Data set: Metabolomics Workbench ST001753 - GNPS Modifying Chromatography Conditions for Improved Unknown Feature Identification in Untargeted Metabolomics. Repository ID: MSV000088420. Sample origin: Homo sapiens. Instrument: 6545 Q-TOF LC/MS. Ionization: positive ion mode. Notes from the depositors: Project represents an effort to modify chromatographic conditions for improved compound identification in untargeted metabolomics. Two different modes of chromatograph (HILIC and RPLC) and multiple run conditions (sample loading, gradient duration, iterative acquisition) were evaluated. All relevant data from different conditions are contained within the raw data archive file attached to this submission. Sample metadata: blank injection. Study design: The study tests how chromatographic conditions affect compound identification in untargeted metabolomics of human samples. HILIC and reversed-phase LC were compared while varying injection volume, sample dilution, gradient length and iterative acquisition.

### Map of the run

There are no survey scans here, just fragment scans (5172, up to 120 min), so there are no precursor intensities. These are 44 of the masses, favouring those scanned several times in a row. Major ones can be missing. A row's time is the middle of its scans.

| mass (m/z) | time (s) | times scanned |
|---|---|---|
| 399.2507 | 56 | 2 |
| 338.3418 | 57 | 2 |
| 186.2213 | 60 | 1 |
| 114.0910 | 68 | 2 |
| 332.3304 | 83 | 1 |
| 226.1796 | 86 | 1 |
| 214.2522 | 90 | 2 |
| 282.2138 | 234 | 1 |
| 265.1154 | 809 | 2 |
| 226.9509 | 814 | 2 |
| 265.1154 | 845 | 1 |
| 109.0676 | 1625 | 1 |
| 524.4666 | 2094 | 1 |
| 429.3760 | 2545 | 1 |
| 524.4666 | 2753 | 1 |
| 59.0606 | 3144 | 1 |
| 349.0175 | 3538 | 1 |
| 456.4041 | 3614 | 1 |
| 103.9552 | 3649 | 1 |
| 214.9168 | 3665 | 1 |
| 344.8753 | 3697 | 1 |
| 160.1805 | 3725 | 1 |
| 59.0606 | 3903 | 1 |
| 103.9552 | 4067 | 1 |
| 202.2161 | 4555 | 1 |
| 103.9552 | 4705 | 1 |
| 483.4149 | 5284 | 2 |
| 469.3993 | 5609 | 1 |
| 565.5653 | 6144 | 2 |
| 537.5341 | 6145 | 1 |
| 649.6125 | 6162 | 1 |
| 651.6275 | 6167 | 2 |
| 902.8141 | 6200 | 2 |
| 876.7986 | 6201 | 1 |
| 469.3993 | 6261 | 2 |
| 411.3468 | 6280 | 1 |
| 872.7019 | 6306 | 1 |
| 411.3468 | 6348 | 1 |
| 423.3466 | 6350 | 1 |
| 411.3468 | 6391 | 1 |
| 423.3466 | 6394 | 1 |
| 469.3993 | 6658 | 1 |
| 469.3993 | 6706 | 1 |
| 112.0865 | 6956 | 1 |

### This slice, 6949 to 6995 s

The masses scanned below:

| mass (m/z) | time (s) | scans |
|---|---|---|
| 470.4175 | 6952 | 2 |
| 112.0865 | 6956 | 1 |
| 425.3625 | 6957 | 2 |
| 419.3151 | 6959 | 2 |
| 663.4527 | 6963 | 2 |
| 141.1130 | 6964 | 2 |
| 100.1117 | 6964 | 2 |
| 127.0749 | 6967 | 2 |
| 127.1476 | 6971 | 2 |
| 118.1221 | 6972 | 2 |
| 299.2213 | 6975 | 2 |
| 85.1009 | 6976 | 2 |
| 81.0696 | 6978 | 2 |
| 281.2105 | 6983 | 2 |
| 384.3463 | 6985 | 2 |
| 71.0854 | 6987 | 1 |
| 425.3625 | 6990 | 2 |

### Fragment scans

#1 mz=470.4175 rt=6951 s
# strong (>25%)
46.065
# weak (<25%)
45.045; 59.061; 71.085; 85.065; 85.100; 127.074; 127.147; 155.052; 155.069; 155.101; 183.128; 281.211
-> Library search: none. Candidate ion formulas, none certain: C28H56NO4+ 0.49. By mass alone: 85.100 C6H13+, 71.085 C5H11+, 46.065 C2H8N+.

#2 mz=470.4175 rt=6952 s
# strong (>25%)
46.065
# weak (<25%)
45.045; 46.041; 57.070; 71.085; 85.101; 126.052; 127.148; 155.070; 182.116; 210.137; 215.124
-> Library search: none. Candidate ion formulas, none certain: C28H56NO4+ 0.50. Assuming C28H56NO4+: assigned product ions: 155.070 C8H11O3+, 85.101 C6H13+, 71.085 C5H11+, 57.070 C4H9+, 46.065 C2H8N+.

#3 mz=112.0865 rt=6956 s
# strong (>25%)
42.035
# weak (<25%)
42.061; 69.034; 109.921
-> Ion C5H10N3+, likely [M+H]+ of C5H9N3; structure open. Estimated probability 0.74.
Peak formulas, by exact mass:
- 42.035 C2H4N+ loss of C3H6N2

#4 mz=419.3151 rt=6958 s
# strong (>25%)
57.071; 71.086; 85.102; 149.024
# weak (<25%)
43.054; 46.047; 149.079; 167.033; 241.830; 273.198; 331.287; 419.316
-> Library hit: Bis(3,5,5-trimethylhexyl) phthalate; C26H42O4; [M+H]+; C(C)(C)(C)CC(C)CCOC(=O)c1ccccc1C(=O)OCCC(C)CC(C)(C)C. Ambiguous: Maxacalcitol (C=C1C(=CC=C2CCCC3(C)C2CCC3C(C)OCCC(C)(C)O)CC(O)CC1O) fits too.
Peak formulas, by exact mass:
- 43.054 C3H7+
- 57.071 C4H9+
- 71.086 C5H11+
- 85.102 C6H13+
- 149.024 C8H5O3+
- 167.033 C8H7O4+
- 419.316 C26H43O4+ (precursor)

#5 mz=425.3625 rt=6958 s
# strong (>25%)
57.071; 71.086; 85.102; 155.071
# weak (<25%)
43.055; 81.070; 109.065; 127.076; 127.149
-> [M+H]+ of DINCH (C26H48O4); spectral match. C(CCCCC(C)C)COC(=O)C1CCCCC1C(=O)OCCCCCCC(C)C A positional isomer or stereoisomer could give the same spectrum.
Peak formulas, by exact mass:
- 57.071 C4H9+
- 71.086 C5H11+
- 81.070 C6H9+
- 85.102 C6H13+
- 109.065 C7H9O+
- 127.076 C7H11O2+
- 127.149 C9H19+
- 155.071 C8H11O3+

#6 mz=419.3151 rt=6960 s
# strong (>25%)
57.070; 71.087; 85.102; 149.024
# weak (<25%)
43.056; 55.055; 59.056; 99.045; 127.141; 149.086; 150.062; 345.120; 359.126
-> C26H42O4, seen as [M+H]+. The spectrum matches Bis(3,5,5-trimethylhexyl) phthalate, CC(CCOC(=O)c1ccccc1C(=O)OCCC(C)CC(C)(C)C)CC(C)(C)C (MSI level 2). Isomers are not excluded.
Peak formulas, by exact mass:
- 57.070 C4H9+
- 85.102 C6H13+
- 149.024 C8H5O3+

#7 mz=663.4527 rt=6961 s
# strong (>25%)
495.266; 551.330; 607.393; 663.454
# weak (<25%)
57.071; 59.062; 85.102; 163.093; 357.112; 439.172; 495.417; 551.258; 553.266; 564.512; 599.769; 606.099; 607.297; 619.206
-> [M+H]+ of C42H63O4P, probably Tris(2,4-di-tert-butylphenyl)phosphate, CC(C)(C)c1ccc(OP(=O)(Oc2ccc(C(C)(C)C)cc2C(C)(C)C)Oc2ccc(C(C)(C)C)cc2C(C)(C)C)c(C(C)(C)C)c1. Estimated probability 0.75. Likely class: Organic phosphoric acids and derivatives.
Candidates for C42H63O4P [M+H]+, with the chance of each:
- Tris(2,4-di-tert-butylphenyl)phosphate, CC(C)(C)c1ccc(OP(=O)(Oc2ccc(C(C)(C)C)cc2C(C)(C)C)Oc2ccc(C(C)(C)C)cc2C(C)(C)C)c(C(C)(C)C)c1 0.75
- not listed 0.25
Peak formulas, by exact mass:
- 85.102 C6H13+
- 495.266 C30H40O4P+
- 551.330 C34H48O4P+
- 607.393 C38H56O4P+ loss of C4H8
- 663.454 C42H64O4P+ (precursor)

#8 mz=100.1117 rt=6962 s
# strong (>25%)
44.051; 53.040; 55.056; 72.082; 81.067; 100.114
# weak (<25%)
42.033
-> Best ion formula, uncertain: C6H14N+. Another ion of the same compound would help confirm this. Some main peaks are unassigned, so the spectrum may be mixed.

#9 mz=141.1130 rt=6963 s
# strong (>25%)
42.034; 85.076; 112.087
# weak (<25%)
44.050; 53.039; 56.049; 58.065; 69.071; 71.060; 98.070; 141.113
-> Methenamine, C6H12N4, [M+H]+, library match (level 2). SMILES C1N2CN3CN1CN(C2)C3. (Organoheterocyclic compounds / Triazinanes).
Peak formulas, by exact mass:
- 42.034 C2H4N+ loss of C4H9N3
- 44.050 C2H6N+ loss of C4H7N3
- 58.065 C3H8N+ loss of C3H5N3
- 71.060 C3H7N2+ loss of C3H6N2
- 85.076 C4H9N2+ loss of C2H4N2
- 98.070 C4H8N3+ loss of C2H5N
- 112.087 C5H10N3+ loss of CH3N
- 141.113 C6H13N4+ (precursor)

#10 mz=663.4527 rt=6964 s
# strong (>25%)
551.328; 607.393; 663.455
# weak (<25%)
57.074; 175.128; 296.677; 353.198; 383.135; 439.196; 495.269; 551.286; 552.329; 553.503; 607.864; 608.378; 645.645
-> [M+H]+ of C42H63O4P, probably Tris(2,4-di-tert-butylphenyl)phosphate, CC(C)(C)c1ccc(OP(=O)(Oc2ccc(C(C)(C)C)cc2C(C)(C)C)Oc2ccc(C(C)(C)C)cc2C(C)(C)C)c(C(C)(C)C)c1. Estimated probability 0.77. Likely class: Organic phosphoric acids and derivatives.
Candidates for C42H63O4P [M+H]+, with the chance of each:
- Tris(2,4-di-tert-butylphenyl)phosphate, CC(C)(C)c1ccc(OP(=O)(Oc2ccc(C(C)(C)C)cc2C(C)(C)C)Oc2ccc(C(C)(C)C)cc2C(C)(C)C)c(C(C)(C)C)c1 0.77
- not listed 0.23
Peak formulas, by exact mass:
- 495.269 C30H40O4P+
- 551.328 C34H48O4P+
- 607.393 C38H56O4P+ loss of C4H8
- 663.455 C42H64O4P+ (precursor)

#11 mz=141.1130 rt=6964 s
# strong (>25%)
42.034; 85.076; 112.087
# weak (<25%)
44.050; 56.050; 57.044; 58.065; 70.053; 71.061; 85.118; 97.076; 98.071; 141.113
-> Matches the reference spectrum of Methenamine. Formula C6H12N4, ion [M+H]+, structure N12CN3CN(CN(C3)C1)C2. Regioisomers cannot be ruled out by MS2. Class: Organoheterocyclic compounds / Triazinanes.
Peak formulas, by exact mass:
- 42.034 C2H4N+ loss of C4H9N3
- 44.050 C2H6N+ loss of C4H7N3
- 58.065 C3H8N+ loss of C3H5N3
- 71.061 C3H7N2+ loss of C3H6N2
- 85.076 C4H9N2+ loss of C2H4N2
- 98.071 C4H8N3+ loss of C2H5N
- 112.087 C5H10N3+ loss of CH3N
- 141.113 C6H13N4+ (precursor)

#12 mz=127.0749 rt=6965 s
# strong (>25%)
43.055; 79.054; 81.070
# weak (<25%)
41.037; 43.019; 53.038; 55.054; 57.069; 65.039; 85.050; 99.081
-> Composition C7H11O2+; not identified further. Estimated probability 1.00.
Peak formulas, by exact mass:
- 43.019 C2H3O+ loss of C5H8O
- 43.055 C3H7+ loss of C4H4O2
- 53.038 C4H5+ loss of C3H6O2
- 57.069 C4H9+ loss of C3H2O2
- 79.054 C6H7+ loss of CH4O2
- 81.070 C6H9+ loss of CH2O2

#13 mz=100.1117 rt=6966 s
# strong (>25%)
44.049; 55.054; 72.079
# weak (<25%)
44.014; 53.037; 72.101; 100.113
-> Ion C6H14N+, likely [M+H]+ of C6H13N; structure open. Estimated probability 0.89.
Peak formulas, by exact mass:
- 44.049 C2H6N+ loss of C4H8
- 55.054 C4H7+ loss of C2H7N
- 100.113 C6H14N+ (precursor)

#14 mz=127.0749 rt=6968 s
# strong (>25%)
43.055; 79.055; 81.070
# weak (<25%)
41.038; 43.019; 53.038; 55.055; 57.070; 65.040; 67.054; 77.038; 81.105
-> Composition C7H11O2+; not identified further. Estimated probability 1.00.
Peak formulas, by exact mass:
- 41.038 C3H5+ loss of C4H6O2
- 43.019 C2H3O+ loss of C5H8O
- 43.055 C3H7+ loss of C4H4O2
- 55.055 C4H7+ loss of C3H4O2
- 57.070 C4H9+ loss of C3H2O2
- 65.040 C5H5+ loss of C2H6O2
- 79.055 C6H7+ loss of CH4O2
- 81.070 C6H9+ loss of CH2O2

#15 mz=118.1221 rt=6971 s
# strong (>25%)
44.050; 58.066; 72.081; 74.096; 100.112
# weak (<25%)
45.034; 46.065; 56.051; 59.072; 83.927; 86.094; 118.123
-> Level 2: N,N-Diethylethanolamine | C6H15NO | [M+H]+ | C(C)N(CC)CCO. Class: Organic nitrogen compounds / Organonitrogen compounds.
Peak formulas, by exact mass:
- 44.050 C2H6N+ loss of C4H10O
- 45.034 C2H5O+ loss of C4H11N
- 46.065 C2H8N+ loss of C4H8O
- 58.066 C3H8N+ loss of C3H8O
- 72.081 C4H10N+ loss of C2H6O
- 74.096 C4H12N+ loss of C2H4O
- 100.112 C6H14N+ loss of H2O
- 118.123 C6H16NO+ (precursor)

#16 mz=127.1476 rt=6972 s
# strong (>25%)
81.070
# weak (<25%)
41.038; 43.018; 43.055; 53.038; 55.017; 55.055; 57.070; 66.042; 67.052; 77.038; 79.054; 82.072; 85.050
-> Composition C9H19+; not identified further. Some main peaks are unassigned, so the spectrum may be mixed.

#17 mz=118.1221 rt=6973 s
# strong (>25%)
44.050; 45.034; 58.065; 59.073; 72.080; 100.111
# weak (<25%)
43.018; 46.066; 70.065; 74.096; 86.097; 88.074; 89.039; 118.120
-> Neutral formula C6H15NO ([M+H]+); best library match N,N-Diethylethanolamine, SMILES CCN(CC)CCO. No standard was run, so an isomer is possible. Belongs to Organonitrogen compounds.
Peak formulas, by exact mass:
- 44.050 C2H6N+ loss of C4H10O
- 45.034 C2H5O+ loss of C4H11N
- 46.066 C2H8N+ loss of C4H8O
- 58.065 C3H8N+ loss of C3H8O
- 70.065 C4H8N+
- 72.080 C4H10N+ loss of C2H6O
- 74.096 C4H12N+ loss of C2H4O

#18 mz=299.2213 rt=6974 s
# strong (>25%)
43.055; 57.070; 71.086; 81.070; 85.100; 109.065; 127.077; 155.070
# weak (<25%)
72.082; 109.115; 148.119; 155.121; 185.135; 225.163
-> Ion C17H31O4+, likely [M+H]+ of C17H30O4; structure open. Estimated probability 0.98.
Candidates for C17H30O4 [M+H]+, with the chance of each:
- 2-(7-methyloctoxycarbonyl)cyclohexane-1-carboxylic acid, CC(C)CCCCCCOC(=O)C1CCCCC1C(=O)O (in silico) 0.07
- Mono-isononyl-cyclohexane-1,2-dicarboxylate, CCCCC(C)CCCOC(=O)C1CCCCC1C(=O)O 0.05
- not listed 0.88
Peak formulas, by exact mass:
- 43.055 C3H7+
- 57.070 C4H9+
- 71.086 C5H11+
- 81.070 C6H9+
- 85.100 C6H13+
- 109.065 C7H9O+
- 155.070 C8H11O3+

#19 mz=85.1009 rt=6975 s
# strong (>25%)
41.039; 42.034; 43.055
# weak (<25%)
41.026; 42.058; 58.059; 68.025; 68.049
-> Composition C6H13+; not identified further. May be an in-source fragment. Estimated probability 0.98.
Peak formulas, by exact mass:
- 41.039 C3H5+ loss of C3H8
- 43.055 C3H7+ loss of C3H6

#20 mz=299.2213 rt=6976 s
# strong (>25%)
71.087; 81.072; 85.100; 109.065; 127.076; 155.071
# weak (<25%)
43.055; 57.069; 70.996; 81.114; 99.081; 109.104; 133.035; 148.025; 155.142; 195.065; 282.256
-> Ion C17H31O4+, likely [M+H]+ of C17H30O4; structure open. Estimated probability 0.99.
Candidates for C17H30O4 [M+H]+, with the chance of each:
- 2-(7-methyloctoxycarbonyl)cyclohexane-1-carboxylic acid, CC(C)CCCCCCOC(=O)C1CCCCC1C(=O)O (in silico) 0.07
- Mono-isononyl-cyclohexane-1,2-dicarboxylate, CCCCC(C)CCCOC(=O)C1CCCCC1C(=O)O 0.05
- not listed 0.88
Peak formulas, by exact mass:
- 43.055 C3H7+
- 57.069 C4H9+
- 71.087 C5H11+
- 85.100 C6H13+
- 99.081 C6H11O+
- 109.065 C7H9O+
- 127.076 C7H11O2+
- 155.071 C8H11O3+

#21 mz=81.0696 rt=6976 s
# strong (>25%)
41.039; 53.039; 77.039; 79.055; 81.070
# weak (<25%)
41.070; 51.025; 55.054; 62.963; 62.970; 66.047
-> Best ion formula, uncertain: C6H9+. May be an in-source fragment. Estimated probability 0.73.
Peak formulas, by exact mass:
- 41.039 C3H5+ loss of C3H4
- 53.039 C4H5+ loss of C2H4
- 81.070 C6H9+ (precursor)

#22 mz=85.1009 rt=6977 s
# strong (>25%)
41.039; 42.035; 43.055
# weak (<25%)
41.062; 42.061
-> Composition C6H13+; not identified further. May be an in-source fragment. Estimated probability 0.92.
Peak formulas, by exact mass:
- 41.039 C3H5+ loss of C3H8
- 43.055 C3H7+ loss of C3H6

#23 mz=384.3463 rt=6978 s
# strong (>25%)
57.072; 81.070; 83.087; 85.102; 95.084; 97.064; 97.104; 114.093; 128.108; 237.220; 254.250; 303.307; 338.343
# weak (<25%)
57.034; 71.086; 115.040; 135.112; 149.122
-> Best ion formula, uncertain: C23H46NO3+. This spectrum alone may not be enough to confirm it.

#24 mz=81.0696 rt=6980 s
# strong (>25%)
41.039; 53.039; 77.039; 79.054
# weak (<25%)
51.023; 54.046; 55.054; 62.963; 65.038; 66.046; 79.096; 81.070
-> Best ion formula, uncertain: C6H9+. May be an in-source fragment. Estimated probability 0.73.
Peak formulas, by exact mass:
- 41.039 C3H5+ loss of C3H4
- 53.039 C4H5+ loss of C2H4
- 55.054 C4H7+ loss of C2H2
- 65.038 C5H5+ loss of CH4
- 81.070 C6H9+ (precursor)

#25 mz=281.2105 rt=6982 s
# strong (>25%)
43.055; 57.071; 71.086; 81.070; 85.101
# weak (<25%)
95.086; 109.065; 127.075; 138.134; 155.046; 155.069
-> Composition C17H29O3+; not identified further. Estimated probability 0.99.
Peak formulas, by exact mass:
- 43.055 C3H7+
- 57.071 C4H9+
- 71.086 C5H11+
- 81.070 C6H9+
- 85.101 C6H13+
- 109.065 C7H9O+
- 127.075 C7H11O2+

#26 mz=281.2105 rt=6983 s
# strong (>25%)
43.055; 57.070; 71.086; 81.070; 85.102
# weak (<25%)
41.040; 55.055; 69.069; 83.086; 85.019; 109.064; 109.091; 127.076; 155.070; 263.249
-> Composition C17H29O3+; not identified further. Estimated probability 0.99.
Peak formulas, by exact mass:
- 43.055 C3H7+
- 57.070 C4H9+
- 71.086 C5H11+
- 81.070 C6H9+
- 85.102 C6H13+
- 109.064 C7H9O+
- 127.076 C7H11O2+
- 155.070 C8H11O3+

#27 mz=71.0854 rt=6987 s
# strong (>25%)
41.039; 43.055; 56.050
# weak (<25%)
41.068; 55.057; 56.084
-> Composition C5H11+; not identified further. May be an in-source fragment. Estimated probability 0.93.
Peak formulas, by exact mass:
- 41.039 C3H5+ loss of C2H6
- 43.055 C3H7+ loss of C2H4

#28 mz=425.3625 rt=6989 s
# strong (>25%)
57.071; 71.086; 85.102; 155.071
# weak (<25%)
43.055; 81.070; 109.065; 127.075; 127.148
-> [M+H]+, C26H48O4, CC(C)CCCCCCOC(=O)C1CCCCC1C(=O)OCCCCCCC(C)C, DINCH [level 2].
Peak formulas, by exact mass:
- 57.071 C4H9+
- 71.086 C5H11+
- 81.070 C6H9+
- 85.102 C6H13+
- 109.065 C7H9O+
- 127.075 C7H11O2+
- 127.148 C9H19+
- 155.071 C8H11O3+

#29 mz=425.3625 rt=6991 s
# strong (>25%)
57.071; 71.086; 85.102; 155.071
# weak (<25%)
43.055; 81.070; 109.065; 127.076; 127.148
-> Neutral formula C26H48O4 ([M+H]+); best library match DINCH, SMILES CC(C)CCCCCCOC(=O)C1CCCCC1C(=O)OCCCCCCC(C)C.
Peak formulas, by exact mass:
- 57.071 C4H9+
- 71.086 C5H11+
- 81.070 C6H9+
- 85.102 C6H13+
- 109.065 C7H9O+
- 127.076 C7H11O2+
- 127.148 C9H19+
- 155.071 C8H11O3+

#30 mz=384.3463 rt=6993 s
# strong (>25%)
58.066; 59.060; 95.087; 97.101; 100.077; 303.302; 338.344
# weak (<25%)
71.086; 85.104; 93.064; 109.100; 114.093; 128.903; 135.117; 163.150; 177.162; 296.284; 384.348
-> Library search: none. No confident formula. By mass alone: 135.117 C10H15+, 97.101 C7H13+, 71.086 C5H11+, 59.060 C2H7N2+, 58.066 C3H8N+.

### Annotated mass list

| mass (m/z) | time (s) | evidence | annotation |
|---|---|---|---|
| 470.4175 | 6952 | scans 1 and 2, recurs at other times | no label (perhaps background, or a peak's tail) |
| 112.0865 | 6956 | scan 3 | probably C5H9N3 [M+H]+ |
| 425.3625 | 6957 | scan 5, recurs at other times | putatively DINCH, C26H48O4 [M+H]+, usually a lab contaminant (perhaps background, or a peak's tail) |
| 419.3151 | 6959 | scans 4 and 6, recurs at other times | putatively Bis(3,5,5-trimethylhexyl) phthalate or an isomer, C26H42O4 [M+H]+, usually a lab contaminant (perhaps background, or a peak's tail) |
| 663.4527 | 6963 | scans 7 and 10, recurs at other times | likely Tris(2,4-di-tert-butylphenyl)phosphate, C42H63O4P [M+H]+, usually a lab contaminant (perhaps background, or a peak's tail) |
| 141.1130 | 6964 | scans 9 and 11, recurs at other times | putatively Methenamine, C6H12N4 [M+H]+, usually a lab contaminant (perhaps background, or a peak's tail) |
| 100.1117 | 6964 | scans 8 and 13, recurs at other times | probably C6H13N [M+H]+ (perhaps background, or a peak's tail) |
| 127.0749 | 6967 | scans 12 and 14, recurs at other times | C7H11O2+ (perhaps background, or a peak's tail) |
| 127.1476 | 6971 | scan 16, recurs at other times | probably C9H19+ (the spectrum may be mixed) (perhaps background, or a peak's tail) |
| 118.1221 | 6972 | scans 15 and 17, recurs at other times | putatively N,N-Diethylethanolamine, C6H15NO [M+H]+, usually a lab contaminant (perhaps background, or a peak's tail) |
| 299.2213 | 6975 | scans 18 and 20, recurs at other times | probably C17H30O4 [M+H]+ (perhaps background, or a peak's tail) |
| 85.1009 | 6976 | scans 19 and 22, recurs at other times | probably C6H13+ (perhaps background, or a peak's tail) |
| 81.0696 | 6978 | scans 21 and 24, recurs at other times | tentatively C6H9+ (perhaps background, or a peak's tail) |
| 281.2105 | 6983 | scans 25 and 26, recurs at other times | C17H29O3+ (perhaps background, or a peak's tail) |
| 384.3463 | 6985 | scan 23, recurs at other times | tentatively C23H46NO3+ (perhaps background, or a peak's tail) |
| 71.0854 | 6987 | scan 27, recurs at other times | probably C5H11+ (perhaps background, or a peak's tail) |
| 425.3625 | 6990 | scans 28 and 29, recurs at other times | putatively DINCH, C26H48O4 [M+H]+, usually a lab contaminant (perhaps background, or a peak's tail) |